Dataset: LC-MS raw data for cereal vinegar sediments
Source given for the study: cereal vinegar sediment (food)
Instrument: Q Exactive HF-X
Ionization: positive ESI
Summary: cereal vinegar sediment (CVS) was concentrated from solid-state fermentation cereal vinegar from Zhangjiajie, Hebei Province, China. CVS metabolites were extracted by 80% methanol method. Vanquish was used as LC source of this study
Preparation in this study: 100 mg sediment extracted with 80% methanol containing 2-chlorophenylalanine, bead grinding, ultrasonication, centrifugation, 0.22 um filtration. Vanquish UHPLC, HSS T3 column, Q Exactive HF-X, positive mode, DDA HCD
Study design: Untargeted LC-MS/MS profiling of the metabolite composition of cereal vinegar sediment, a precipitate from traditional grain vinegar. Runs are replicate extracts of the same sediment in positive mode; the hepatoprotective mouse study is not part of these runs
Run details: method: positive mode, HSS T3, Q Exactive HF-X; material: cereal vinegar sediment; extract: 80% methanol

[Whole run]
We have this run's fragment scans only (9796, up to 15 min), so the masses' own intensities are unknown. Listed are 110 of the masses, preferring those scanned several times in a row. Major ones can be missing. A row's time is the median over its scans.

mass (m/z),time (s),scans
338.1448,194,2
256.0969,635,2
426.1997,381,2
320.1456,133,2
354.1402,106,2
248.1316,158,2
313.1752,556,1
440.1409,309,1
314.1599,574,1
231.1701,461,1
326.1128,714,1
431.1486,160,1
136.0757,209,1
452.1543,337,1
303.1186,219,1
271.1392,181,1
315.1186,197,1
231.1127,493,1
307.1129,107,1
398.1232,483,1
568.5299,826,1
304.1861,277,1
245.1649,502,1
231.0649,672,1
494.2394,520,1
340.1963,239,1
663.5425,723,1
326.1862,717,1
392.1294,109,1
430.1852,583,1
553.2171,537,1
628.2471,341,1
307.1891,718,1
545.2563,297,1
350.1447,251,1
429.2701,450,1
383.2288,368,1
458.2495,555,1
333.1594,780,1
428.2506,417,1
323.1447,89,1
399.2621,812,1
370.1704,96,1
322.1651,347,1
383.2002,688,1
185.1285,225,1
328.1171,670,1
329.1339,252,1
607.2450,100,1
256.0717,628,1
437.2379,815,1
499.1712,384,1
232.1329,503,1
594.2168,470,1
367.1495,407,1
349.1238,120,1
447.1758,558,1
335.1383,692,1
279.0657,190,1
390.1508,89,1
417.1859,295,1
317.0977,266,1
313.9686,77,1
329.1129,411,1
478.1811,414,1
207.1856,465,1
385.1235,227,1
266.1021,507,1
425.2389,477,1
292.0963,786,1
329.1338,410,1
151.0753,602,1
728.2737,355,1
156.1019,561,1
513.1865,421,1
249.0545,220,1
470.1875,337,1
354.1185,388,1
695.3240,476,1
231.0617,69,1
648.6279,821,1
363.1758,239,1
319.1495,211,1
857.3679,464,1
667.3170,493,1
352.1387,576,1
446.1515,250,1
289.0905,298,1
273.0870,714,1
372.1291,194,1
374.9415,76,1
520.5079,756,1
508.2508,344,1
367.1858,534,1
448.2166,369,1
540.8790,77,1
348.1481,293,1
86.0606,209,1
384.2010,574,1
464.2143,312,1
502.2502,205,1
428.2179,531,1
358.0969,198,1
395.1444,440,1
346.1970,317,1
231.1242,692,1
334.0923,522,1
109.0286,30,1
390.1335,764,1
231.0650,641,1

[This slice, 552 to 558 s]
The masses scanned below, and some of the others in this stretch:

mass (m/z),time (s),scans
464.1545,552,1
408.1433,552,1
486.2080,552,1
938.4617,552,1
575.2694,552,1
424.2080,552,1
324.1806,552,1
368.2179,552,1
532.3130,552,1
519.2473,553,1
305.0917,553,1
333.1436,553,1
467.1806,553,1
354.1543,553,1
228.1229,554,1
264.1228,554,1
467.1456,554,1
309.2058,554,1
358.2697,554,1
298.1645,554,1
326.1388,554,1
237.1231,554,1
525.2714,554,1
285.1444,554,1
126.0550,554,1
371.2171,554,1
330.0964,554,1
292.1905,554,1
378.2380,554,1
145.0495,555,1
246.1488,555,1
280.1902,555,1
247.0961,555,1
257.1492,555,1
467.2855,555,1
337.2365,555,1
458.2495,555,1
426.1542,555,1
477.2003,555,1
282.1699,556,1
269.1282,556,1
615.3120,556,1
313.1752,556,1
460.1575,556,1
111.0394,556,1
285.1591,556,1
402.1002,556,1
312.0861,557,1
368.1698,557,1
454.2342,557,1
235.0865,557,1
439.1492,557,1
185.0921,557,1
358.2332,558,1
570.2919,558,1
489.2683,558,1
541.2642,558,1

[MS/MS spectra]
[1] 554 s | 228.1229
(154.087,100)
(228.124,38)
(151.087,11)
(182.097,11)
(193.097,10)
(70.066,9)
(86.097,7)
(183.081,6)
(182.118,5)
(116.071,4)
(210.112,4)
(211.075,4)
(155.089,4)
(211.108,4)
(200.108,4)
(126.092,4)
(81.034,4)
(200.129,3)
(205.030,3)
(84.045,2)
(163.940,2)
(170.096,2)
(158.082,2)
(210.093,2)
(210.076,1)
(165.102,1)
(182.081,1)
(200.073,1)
Likely formula C11H17NO4 ([M+H]+, ion C11H18NO4+). Estimated probability 0.85. Class: Carboxylic acids and derivatives.
Peaks:
  70.066: C4H8N+
  86.097: C5H12N+
  116.071: C5H10NO2+
  154.087: C8H12NO2+
  182.118: C10H16NO2+
  228.124: precursor

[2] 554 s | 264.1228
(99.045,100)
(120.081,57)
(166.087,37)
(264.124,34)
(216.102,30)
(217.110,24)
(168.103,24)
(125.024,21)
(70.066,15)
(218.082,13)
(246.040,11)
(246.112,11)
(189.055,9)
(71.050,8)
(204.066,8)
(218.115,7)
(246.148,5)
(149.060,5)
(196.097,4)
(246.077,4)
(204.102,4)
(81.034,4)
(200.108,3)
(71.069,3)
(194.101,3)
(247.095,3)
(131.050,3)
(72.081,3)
Composition C14H18NO4+; not identified further. Estimated probability 1.00. Class: Carboxylic acids and derivatives.
Peaks:
  70.066: C4H8N+
  71.050: C4H7O+
  99.045: C5H7O2+
  120.081: C8H10N+
  125.024: C6H5O3+
  149.060: C9H9O2+
  166.087: C9H12NO2+
  168.103: C9H14NO2+
  189.055: C11H9O3+
  196.097: C10H14NO3+
  204.066: C11H10NO3+
  216.102: C13H14NO2+
  217.110: C13H15NO2+•
  218.082: C12H12NO3+
  264.124: precursor

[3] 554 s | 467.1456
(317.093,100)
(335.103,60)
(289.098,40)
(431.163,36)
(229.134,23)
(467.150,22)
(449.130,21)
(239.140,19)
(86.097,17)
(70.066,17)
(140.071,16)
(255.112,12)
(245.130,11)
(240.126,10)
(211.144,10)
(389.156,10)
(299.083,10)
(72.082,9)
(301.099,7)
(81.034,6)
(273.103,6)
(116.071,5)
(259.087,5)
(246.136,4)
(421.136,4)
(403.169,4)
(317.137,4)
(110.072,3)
By mass alone: 140.071 C7H10NO2+, 86.097 C5H12N+, 81.034 C5H5O+, 72.082 C4H10N+, 70.066 C4H8N+. Possible markers: 86.097 (leucine or isoleucine immonium), 70.066 (proline immonium).

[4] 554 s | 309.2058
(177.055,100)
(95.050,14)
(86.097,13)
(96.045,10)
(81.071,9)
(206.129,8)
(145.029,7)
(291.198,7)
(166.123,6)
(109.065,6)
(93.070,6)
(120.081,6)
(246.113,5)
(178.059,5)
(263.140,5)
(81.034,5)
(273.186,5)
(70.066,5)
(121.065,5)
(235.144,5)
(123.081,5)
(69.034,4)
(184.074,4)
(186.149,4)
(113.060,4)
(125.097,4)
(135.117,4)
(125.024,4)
By mass alone: 120.081 C8H10N+, 109.065 C7H9O+, 96.045 C5H6NO+, 95.050 C6H7O+, 93.070 C7H9+, 86.097 C5H12N+, 81.071 C6H9+.

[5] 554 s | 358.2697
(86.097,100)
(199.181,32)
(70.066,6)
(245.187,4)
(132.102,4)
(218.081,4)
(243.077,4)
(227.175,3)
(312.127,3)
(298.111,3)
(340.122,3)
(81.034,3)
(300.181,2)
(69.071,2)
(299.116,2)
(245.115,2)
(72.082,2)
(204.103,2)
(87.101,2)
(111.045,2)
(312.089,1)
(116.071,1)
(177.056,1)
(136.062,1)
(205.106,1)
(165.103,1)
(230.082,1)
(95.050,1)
Likely formula C18H35N3O4 ([M+H]+, ion C18H36N3O4+). Estimated probability 0.96.
Peaks:
  70.066: C4H8N+
  86.097: C5H12N+
  132.102: C6H14NO2+
  199.181: C11H23N2O+
  245.187: C12H25N2O3+
Ranked candidates for C18H35N3O4 [M+H]+:
  Leu-leu-leu, CC(C)CC(N)C(=O)NC(CC(C)C)C(=O)NC(CC(C)C)C(=O)O: 0.15
  Ile-Ile-Ile, CCC(C)C(N)C(=O)NC(C(=O)NC(C(=O)O)C(C)CC)C(C)CC: 0.04
  not listed: 0.81

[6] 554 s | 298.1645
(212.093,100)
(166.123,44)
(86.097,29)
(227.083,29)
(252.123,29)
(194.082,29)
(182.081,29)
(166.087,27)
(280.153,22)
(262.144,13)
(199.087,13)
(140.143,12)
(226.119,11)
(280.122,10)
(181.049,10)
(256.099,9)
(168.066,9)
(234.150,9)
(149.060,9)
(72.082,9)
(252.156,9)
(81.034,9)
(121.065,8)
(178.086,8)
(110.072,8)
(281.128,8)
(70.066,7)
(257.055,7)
Composition C15H24NO5+; not identified further. Estimated probability 0.96.
Peaks:
  70.066: C4H8N+
  72.082: C4H10N+
  81.034: C5H5O+
  86.097: C5H12N+
  121.065: C8H9O+
  140.143: C9H18N+
  149.060: C9H9O2+
  166.087: C9H12NO2+
  166.123: C10H16NO+
  168.066: C8H10NO3+
  178.086: C10H12NO2+
  181.049: C9H9O4+
  182.081: C9H12NO3+
  194.082: C10H12NO3+
  212.093: C10H14NO4+
  234.150: C14H20NO2+
  252.123: C13H18NO4+

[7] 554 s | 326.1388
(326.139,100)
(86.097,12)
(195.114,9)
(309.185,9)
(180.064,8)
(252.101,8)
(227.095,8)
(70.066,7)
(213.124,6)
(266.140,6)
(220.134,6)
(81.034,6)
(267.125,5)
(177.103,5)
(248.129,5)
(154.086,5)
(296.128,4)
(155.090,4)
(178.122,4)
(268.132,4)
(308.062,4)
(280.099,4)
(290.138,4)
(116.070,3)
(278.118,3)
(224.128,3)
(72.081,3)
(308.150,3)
Tentative composition C19H20NO4+. This ion alone may not settle the call.

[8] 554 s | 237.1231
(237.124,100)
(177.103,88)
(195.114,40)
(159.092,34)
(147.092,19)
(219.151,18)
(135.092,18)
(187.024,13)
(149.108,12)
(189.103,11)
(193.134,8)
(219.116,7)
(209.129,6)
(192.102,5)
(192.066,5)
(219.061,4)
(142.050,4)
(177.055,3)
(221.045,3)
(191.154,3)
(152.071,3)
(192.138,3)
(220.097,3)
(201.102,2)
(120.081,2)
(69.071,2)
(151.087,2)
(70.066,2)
Likely formula C12H16N2O3 ([M+H]+, ion C12H17N2O3+). Estimated probability 0.84.
Peaks:
  135.092: C8H11N2+
  142.050: C6H8NO3+
  147.092: C9H11N2+
  149.108: C9H13N2+
  159.092: C10H11N2+
  177.103: C10H13N2O+
  189.103: C11H13N2O+
  192.066: C10H10NO3+
  192.102: C11H14NO2+
  193.134: C11H17N2O+
  195.114: C10H15N2O2+
  209.129: C11H17N2O2+
  237.124: precursor

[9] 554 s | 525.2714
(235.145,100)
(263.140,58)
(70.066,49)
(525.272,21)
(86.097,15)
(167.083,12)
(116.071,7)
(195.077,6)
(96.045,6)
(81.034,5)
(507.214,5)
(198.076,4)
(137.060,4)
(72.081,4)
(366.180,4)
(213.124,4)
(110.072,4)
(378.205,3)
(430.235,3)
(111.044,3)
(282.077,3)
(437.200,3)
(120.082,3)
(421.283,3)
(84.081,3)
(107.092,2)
Tentative composition C28H37N4O6+. Estimated probability 0.73. Class: Carboxylic acids and derivatives.
Peaks:
  70.066: C4H8N+
  72.081: C4H10N+
  81.034: C5H5O+
  86.097: C5H12N+
  96.045: C5H6NO+
  116.071: C5H10NO2+
  137.060: C8H9O2+
  167.083: C8H11N2O2+
  195.077: C9H11N2O3+
  198.076: C9H12NO4+
  235.145: C13H19N2O2+
  263.140: C14H19N2O3+
  525.272: precursor

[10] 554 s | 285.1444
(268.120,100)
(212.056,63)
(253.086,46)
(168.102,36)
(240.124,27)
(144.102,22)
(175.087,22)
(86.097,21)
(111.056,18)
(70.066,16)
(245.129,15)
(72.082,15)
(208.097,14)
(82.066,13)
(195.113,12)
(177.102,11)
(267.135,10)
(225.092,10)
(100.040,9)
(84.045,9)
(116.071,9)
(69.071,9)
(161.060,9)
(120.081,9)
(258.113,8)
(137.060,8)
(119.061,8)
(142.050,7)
Composition C13H21N2O5+; not identified further. Estimated probability 0.96.
Peaks:
  69.071: C5H9+
  70.066: C4H8N+
  72.082: C4H10N+
  82.066: C5H8N+
  84.045: C4H6NO+
  86.097: C5H12N+
  100.040: C4H6NO2+
  111.056: C5H7N2O+
  116.071: C5H10NO2+
  119.061: C7H7N2+
  120.081: C8H10N+
  137.060: C8H9O2+
  142.050: C6H8NO3+
  144.102: C7H14NO2+
  161.060: C10H9O2+
  168.102: C9H14NO2+
  175.087: C10H11N2O+
  177.102: C10H13N2O+
  195.113: C10H15N2O2+
  208.097: C11H14NO3+
  212.056: C9H10NO5+
  240.124: C12H18NO4+
  267.135: C13H19N2O4+
  268.120: C13H18NO5+

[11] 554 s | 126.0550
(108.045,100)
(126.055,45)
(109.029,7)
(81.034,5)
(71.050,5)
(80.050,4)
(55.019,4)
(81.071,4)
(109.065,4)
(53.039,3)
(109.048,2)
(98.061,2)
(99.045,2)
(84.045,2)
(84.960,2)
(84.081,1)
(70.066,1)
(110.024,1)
Composition C6H8NO2+; not identified further. Estimated probability 1.00.
Peaks:
  55.019: C3H3O+
  71.050: C4H7O+
  80.050: C5H6N+
  81.034: C5H5O+
  108.045: C6H6NO+
  109.029: C6H5O2+
  126.055: precursor

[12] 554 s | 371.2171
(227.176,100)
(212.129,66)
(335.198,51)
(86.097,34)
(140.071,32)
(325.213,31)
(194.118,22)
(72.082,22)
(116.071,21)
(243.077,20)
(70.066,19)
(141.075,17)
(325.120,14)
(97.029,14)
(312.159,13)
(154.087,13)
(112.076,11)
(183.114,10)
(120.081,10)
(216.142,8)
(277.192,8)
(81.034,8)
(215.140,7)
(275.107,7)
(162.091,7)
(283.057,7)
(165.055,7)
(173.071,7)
Likely formula C18H30N2O6 ([M+H]+, ion C18H31N2O6+). Estimated probability 0.82.
Peaks:
  70.066: C4H8N+
  72.082: C4H10N+
  81.034: C5H5O+
  86.097: C5H12N+
  97.029: C5H5O2+
  112.076: C6H10NO+
  116.071: C5H10NO2+
  120.081: C8H10N+
  140.071: C7H10NO2+
  154.087: C8H12NO2+
  165.055: C9H9O3+
  173.071: C10H9N2O+
  183.114: C9H15N2O2+
  194.118: C11H16NO2+
  212.129: C11H18NO3+
  215.140: C10H19N2O3+
  227.176: C12H23N2O2+
  277.192: C16H25N2O2+
  312.159: C16H24O6+•
  325.213: C17H29N2O4+
  335.198: C18H27N2O4+

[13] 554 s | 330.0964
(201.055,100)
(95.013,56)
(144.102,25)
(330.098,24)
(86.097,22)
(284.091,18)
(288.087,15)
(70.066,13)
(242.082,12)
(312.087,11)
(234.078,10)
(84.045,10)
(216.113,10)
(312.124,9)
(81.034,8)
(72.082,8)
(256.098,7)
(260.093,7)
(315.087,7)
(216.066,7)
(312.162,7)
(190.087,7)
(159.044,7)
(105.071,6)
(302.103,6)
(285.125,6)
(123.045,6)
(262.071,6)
Composition C17H16NO6+; not identified further. Estimated probability 0.99.
Peaks:
  70.066: C4H8N+
  81.034: C5H5O+
  84.045: C4H6NO+
  95.013: C5H3O2+
  105.071: C8H9+
  123.045: C7H7O2+
  159.044: C10H7O2+
  190.087: C11H12NO2+
  201.055: C12H9O3+
  216.066: C12H10NO3+
  234.078: C12H12NO4+
  242.082: C14H12NO3+
  256.098: C15H14NO3+
  260.093: C14H14NO4+
  302.103: C16H16NO5+
  312.087: C17H14NO5+
  330.098: precursor

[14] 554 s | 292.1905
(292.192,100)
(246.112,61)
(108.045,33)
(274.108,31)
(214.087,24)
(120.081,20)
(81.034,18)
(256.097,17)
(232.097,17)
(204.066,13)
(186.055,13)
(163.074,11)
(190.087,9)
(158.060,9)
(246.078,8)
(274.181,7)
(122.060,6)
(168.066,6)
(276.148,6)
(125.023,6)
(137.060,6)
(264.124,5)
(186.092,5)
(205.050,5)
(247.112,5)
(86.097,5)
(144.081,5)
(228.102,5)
Tentative composition C17H26NO3+.

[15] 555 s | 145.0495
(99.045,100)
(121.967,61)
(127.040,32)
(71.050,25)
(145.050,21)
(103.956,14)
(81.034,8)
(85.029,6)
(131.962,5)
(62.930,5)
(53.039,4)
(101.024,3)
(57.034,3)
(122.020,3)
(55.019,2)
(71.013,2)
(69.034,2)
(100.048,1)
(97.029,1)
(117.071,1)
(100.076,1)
Composition C6H9O4+; not identified further. Estimated probability 0.99.
Peaks:
  71.050: C4H7O+
  81.034: C5H5O+
  85.029: C4H5O2+
  99.045: C5H7O2+
  127.040: C6H7O3+
  145.050: precursor

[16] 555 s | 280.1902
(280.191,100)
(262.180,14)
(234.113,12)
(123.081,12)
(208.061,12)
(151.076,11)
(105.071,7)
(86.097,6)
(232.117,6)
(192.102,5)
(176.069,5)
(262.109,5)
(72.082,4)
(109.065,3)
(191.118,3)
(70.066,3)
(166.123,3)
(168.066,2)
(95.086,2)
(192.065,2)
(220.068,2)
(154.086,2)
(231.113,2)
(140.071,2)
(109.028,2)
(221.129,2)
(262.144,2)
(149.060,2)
Composition C16H26NO3+; not identified further. Estimated probability 0.99.
Peaks:
  70.066: C4H8N+
  72.082: C4H10N+
  86.097: C5H12N+
  95.086: C7H11+
  105.071: C8H9+
  109.028: C6H5O2+
  109.065: C7H9O+
  123.081: C8H11O+
  140.071: C7H10NO2+
  149.060: C9H9O2+
  151.076: C9H11O2+
  154.086: C8H12NO2+
  166.123: C10H16NO+
  168.066: C8H10NO3+
  192.102: C11H14NO2+
  262.180: C16H24NO2+
  280.191: precursor

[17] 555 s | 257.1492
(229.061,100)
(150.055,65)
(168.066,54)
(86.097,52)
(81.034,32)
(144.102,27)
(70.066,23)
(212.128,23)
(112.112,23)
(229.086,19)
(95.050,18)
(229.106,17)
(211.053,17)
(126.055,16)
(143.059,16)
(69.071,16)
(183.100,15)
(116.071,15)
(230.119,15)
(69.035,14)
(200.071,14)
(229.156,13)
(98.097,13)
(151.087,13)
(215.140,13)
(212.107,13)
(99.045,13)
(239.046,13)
Neutral losses: CO to 229.156, C2H2O to 215.140, CH3NO to 212.128. By mass alone: 151.087 C8H11N2O+, 144.102 C7H14NO2+, 126.055 C6H8NO2+, 116.071 C5H10NO2+, 99.045 C5H7O2+, 98.097 C6H12N+, 95.050 C6H7O+, 86.097 C5H12N+, 81.034 C5H5O+, 70.066 C4H8N+, 69.071 C5H9+. Possible markers: 86.097 (leucine or isoleucine immonium), 70.066 (proline immonium).

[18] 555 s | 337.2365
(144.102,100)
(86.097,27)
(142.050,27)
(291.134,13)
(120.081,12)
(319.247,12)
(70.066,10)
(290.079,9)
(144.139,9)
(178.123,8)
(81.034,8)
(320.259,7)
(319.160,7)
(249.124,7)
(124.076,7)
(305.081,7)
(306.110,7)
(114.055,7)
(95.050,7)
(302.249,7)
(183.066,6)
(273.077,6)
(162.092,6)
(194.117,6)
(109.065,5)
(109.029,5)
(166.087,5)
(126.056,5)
By mass alone: 144.139 C8H18NO+, 144.102 C7H14NO2+, 120.081 C8H10N+, 114.055 C5H8NO2+, 109.065 C7H9O+, 109.029 C6H5O2+, 95.050 C6H7O+, 86.097 C5H12N+, 81.034 C5H5O+, 70.066 C4H8N+. Possible markers: 86.097 (leucine or isoleucine immonium).

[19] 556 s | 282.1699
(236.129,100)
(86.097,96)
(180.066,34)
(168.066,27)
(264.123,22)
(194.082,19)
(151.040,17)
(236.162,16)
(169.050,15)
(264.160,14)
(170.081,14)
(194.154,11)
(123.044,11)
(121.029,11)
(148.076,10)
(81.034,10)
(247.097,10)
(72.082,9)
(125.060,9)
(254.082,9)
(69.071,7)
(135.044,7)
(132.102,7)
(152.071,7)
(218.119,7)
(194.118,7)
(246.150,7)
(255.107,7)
Likely formula C15H23NO4 ([M+H]+, ion C15H24NO4+). Estimated probability 0.85.
Peaks:
  69.071: C5H9+
  72.082: C4H10N+
  81.034: C5H5O+
  86.097: C5H12N+
  121.029: C7H5O2+
  123.044: C7H7O2+
  125.060: C7H9O2+
  132.102: C6H14NO2+
  135.044: C8H7O2+
  148.076: C9H10NO+
  151.040: C8H7O3+
  152.071: C8H10NO2+
  168.066: C8H10NO3+
  169.050: C8H9O4+
  170.081: C8H12NO3+
  180.066: C9H10NO3+
  194.082: C10H12NO3+
  194.118: C11H16NO2+
  194.154: C12H20NO+
  218.119: C13H16NO2+
  236.129: C13H18NO3+
  246.150: C15H20NO2+
  264.160: C15H22NO3+

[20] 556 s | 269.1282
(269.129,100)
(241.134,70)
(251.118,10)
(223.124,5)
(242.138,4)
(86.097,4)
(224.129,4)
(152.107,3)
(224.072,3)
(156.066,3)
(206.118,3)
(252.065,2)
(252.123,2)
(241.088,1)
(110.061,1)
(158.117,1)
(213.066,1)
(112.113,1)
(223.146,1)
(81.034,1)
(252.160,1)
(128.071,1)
Likely formula C16H16N2O2 ([M+H]+, ion C16H17N2O2+). Estimated probability 0.86.
Peaks:
  223.124: C15H15N2+
  224.072: C14H10NO2+
  241.134: C15H17N2O+
  251.118: C16H15N2O+
  269.129: precursor
Ranked candidates for C16H16N2O2 [M+H]+:
  1-butyl-9H-pyrido[3,4-b]indole-3-carboxylic acid, CCCCc1nc(C(=O)O)cc2c1[nH]c1ccccc12: 0.10
  not listed: 0.90

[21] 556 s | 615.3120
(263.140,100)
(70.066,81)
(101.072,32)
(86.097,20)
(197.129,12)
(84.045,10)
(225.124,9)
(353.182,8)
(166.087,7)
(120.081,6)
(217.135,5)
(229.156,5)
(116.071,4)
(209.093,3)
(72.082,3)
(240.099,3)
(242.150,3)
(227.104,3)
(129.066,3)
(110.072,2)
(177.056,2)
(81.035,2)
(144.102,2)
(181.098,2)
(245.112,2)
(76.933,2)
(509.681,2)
Likely formula C30H42N6O8 ([M+H]+, ion C30H43N6O8+). Estimated probability 0.97.
Peaks:
  70.066: C4H8N+
  84.045: C4H6NO+
  86.097: C5H12N+
  101.072: C4H9N2O+
  120.081: C8H10N+
  166.087: C9H12NO2+
  197.129: C10H17N2O2+
  217.135: C13H17N2O+
  225.124: C11H17N2O3+
  229.156: C11H21N2O3+
  263.140: C14H19N2O3+

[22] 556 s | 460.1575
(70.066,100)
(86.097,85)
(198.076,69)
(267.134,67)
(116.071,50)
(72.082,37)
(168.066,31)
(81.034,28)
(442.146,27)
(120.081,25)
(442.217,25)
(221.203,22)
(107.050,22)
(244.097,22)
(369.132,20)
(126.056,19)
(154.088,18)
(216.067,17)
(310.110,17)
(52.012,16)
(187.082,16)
By mass alone: 126.056 C6H8NO2+, 120.081 C8H10N+, 116.071 C5H10NO2+, 107.050 C7H7O+, 86.097 C5H12N+, 81.034 C5H5O+, 72.082 C4H10N+, 70.066 C4H8N+. Possible markers: 120.081 (phenylalanine immonium), 86.097 (leucine or isoleucine immonium), 70.066 (proline immonium).

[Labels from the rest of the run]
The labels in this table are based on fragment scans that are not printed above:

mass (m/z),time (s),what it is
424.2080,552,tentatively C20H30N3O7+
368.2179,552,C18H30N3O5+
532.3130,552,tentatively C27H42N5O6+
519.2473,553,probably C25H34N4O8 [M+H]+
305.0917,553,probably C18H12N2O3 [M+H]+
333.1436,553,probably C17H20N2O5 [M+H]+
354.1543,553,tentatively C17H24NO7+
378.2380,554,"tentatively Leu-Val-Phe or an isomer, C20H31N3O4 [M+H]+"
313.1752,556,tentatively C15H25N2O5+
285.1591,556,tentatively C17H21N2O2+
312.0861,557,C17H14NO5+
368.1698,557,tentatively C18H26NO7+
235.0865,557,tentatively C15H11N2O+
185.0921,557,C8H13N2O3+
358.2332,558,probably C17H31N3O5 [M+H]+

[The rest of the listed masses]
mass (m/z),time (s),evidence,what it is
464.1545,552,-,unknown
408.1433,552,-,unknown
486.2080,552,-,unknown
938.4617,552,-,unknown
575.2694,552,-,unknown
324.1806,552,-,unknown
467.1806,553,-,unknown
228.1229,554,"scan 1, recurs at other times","probably C11H17NO4 [M+H]+ (perhaps background, or a peak's tail)"
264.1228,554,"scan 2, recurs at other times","C14H18NO4+ (perhaps background, or a peak's tail)"
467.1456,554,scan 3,unknown
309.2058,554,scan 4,unknown
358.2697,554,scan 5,probably C18H35N3O4 [M+H]+
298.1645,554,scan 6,C15H24NO5+
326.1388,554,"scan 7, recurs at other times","tentatively C19H20NO4+ (perhaps background, or a peak's tail)"
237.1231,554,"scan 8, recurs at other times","probably C12H16N2O3 [M+H]+ (perhaps background, or a peak's tail)"
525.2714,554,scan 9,tentatively C28H37N4O6+
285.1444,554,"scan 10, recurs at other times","C13H21N2O5+ (perhaps background, or a peak's tail)"
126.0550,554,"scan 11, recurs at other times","C6H8NO2+ (perhaps background, or a peak's tail)"
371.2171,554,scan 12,probably C18H30N2O6 [M+H]+
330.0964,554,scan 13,C17H16NO6+
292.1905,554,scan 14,tentatively C17H26NO3+
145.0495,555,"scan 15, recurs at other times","C6H9O4+ (perhaps background, or a peak's tail)"
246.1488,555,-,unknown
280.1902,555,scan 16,C16H26NO3+
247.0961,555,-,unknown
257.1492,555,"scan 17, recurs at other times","unknown (perhaps background, or a peak's tail)"
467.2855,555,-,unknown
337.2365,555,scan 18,unknown
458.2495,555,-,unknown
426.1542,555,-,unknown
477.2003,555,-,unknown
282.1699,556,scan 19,probably C15H23NO4 [M+H]+
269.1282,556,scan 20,probably C16H16N2O2 [M+H]+
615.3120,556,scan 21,probably C30H42N6O8 [M+H]+
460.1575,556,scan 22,unknown
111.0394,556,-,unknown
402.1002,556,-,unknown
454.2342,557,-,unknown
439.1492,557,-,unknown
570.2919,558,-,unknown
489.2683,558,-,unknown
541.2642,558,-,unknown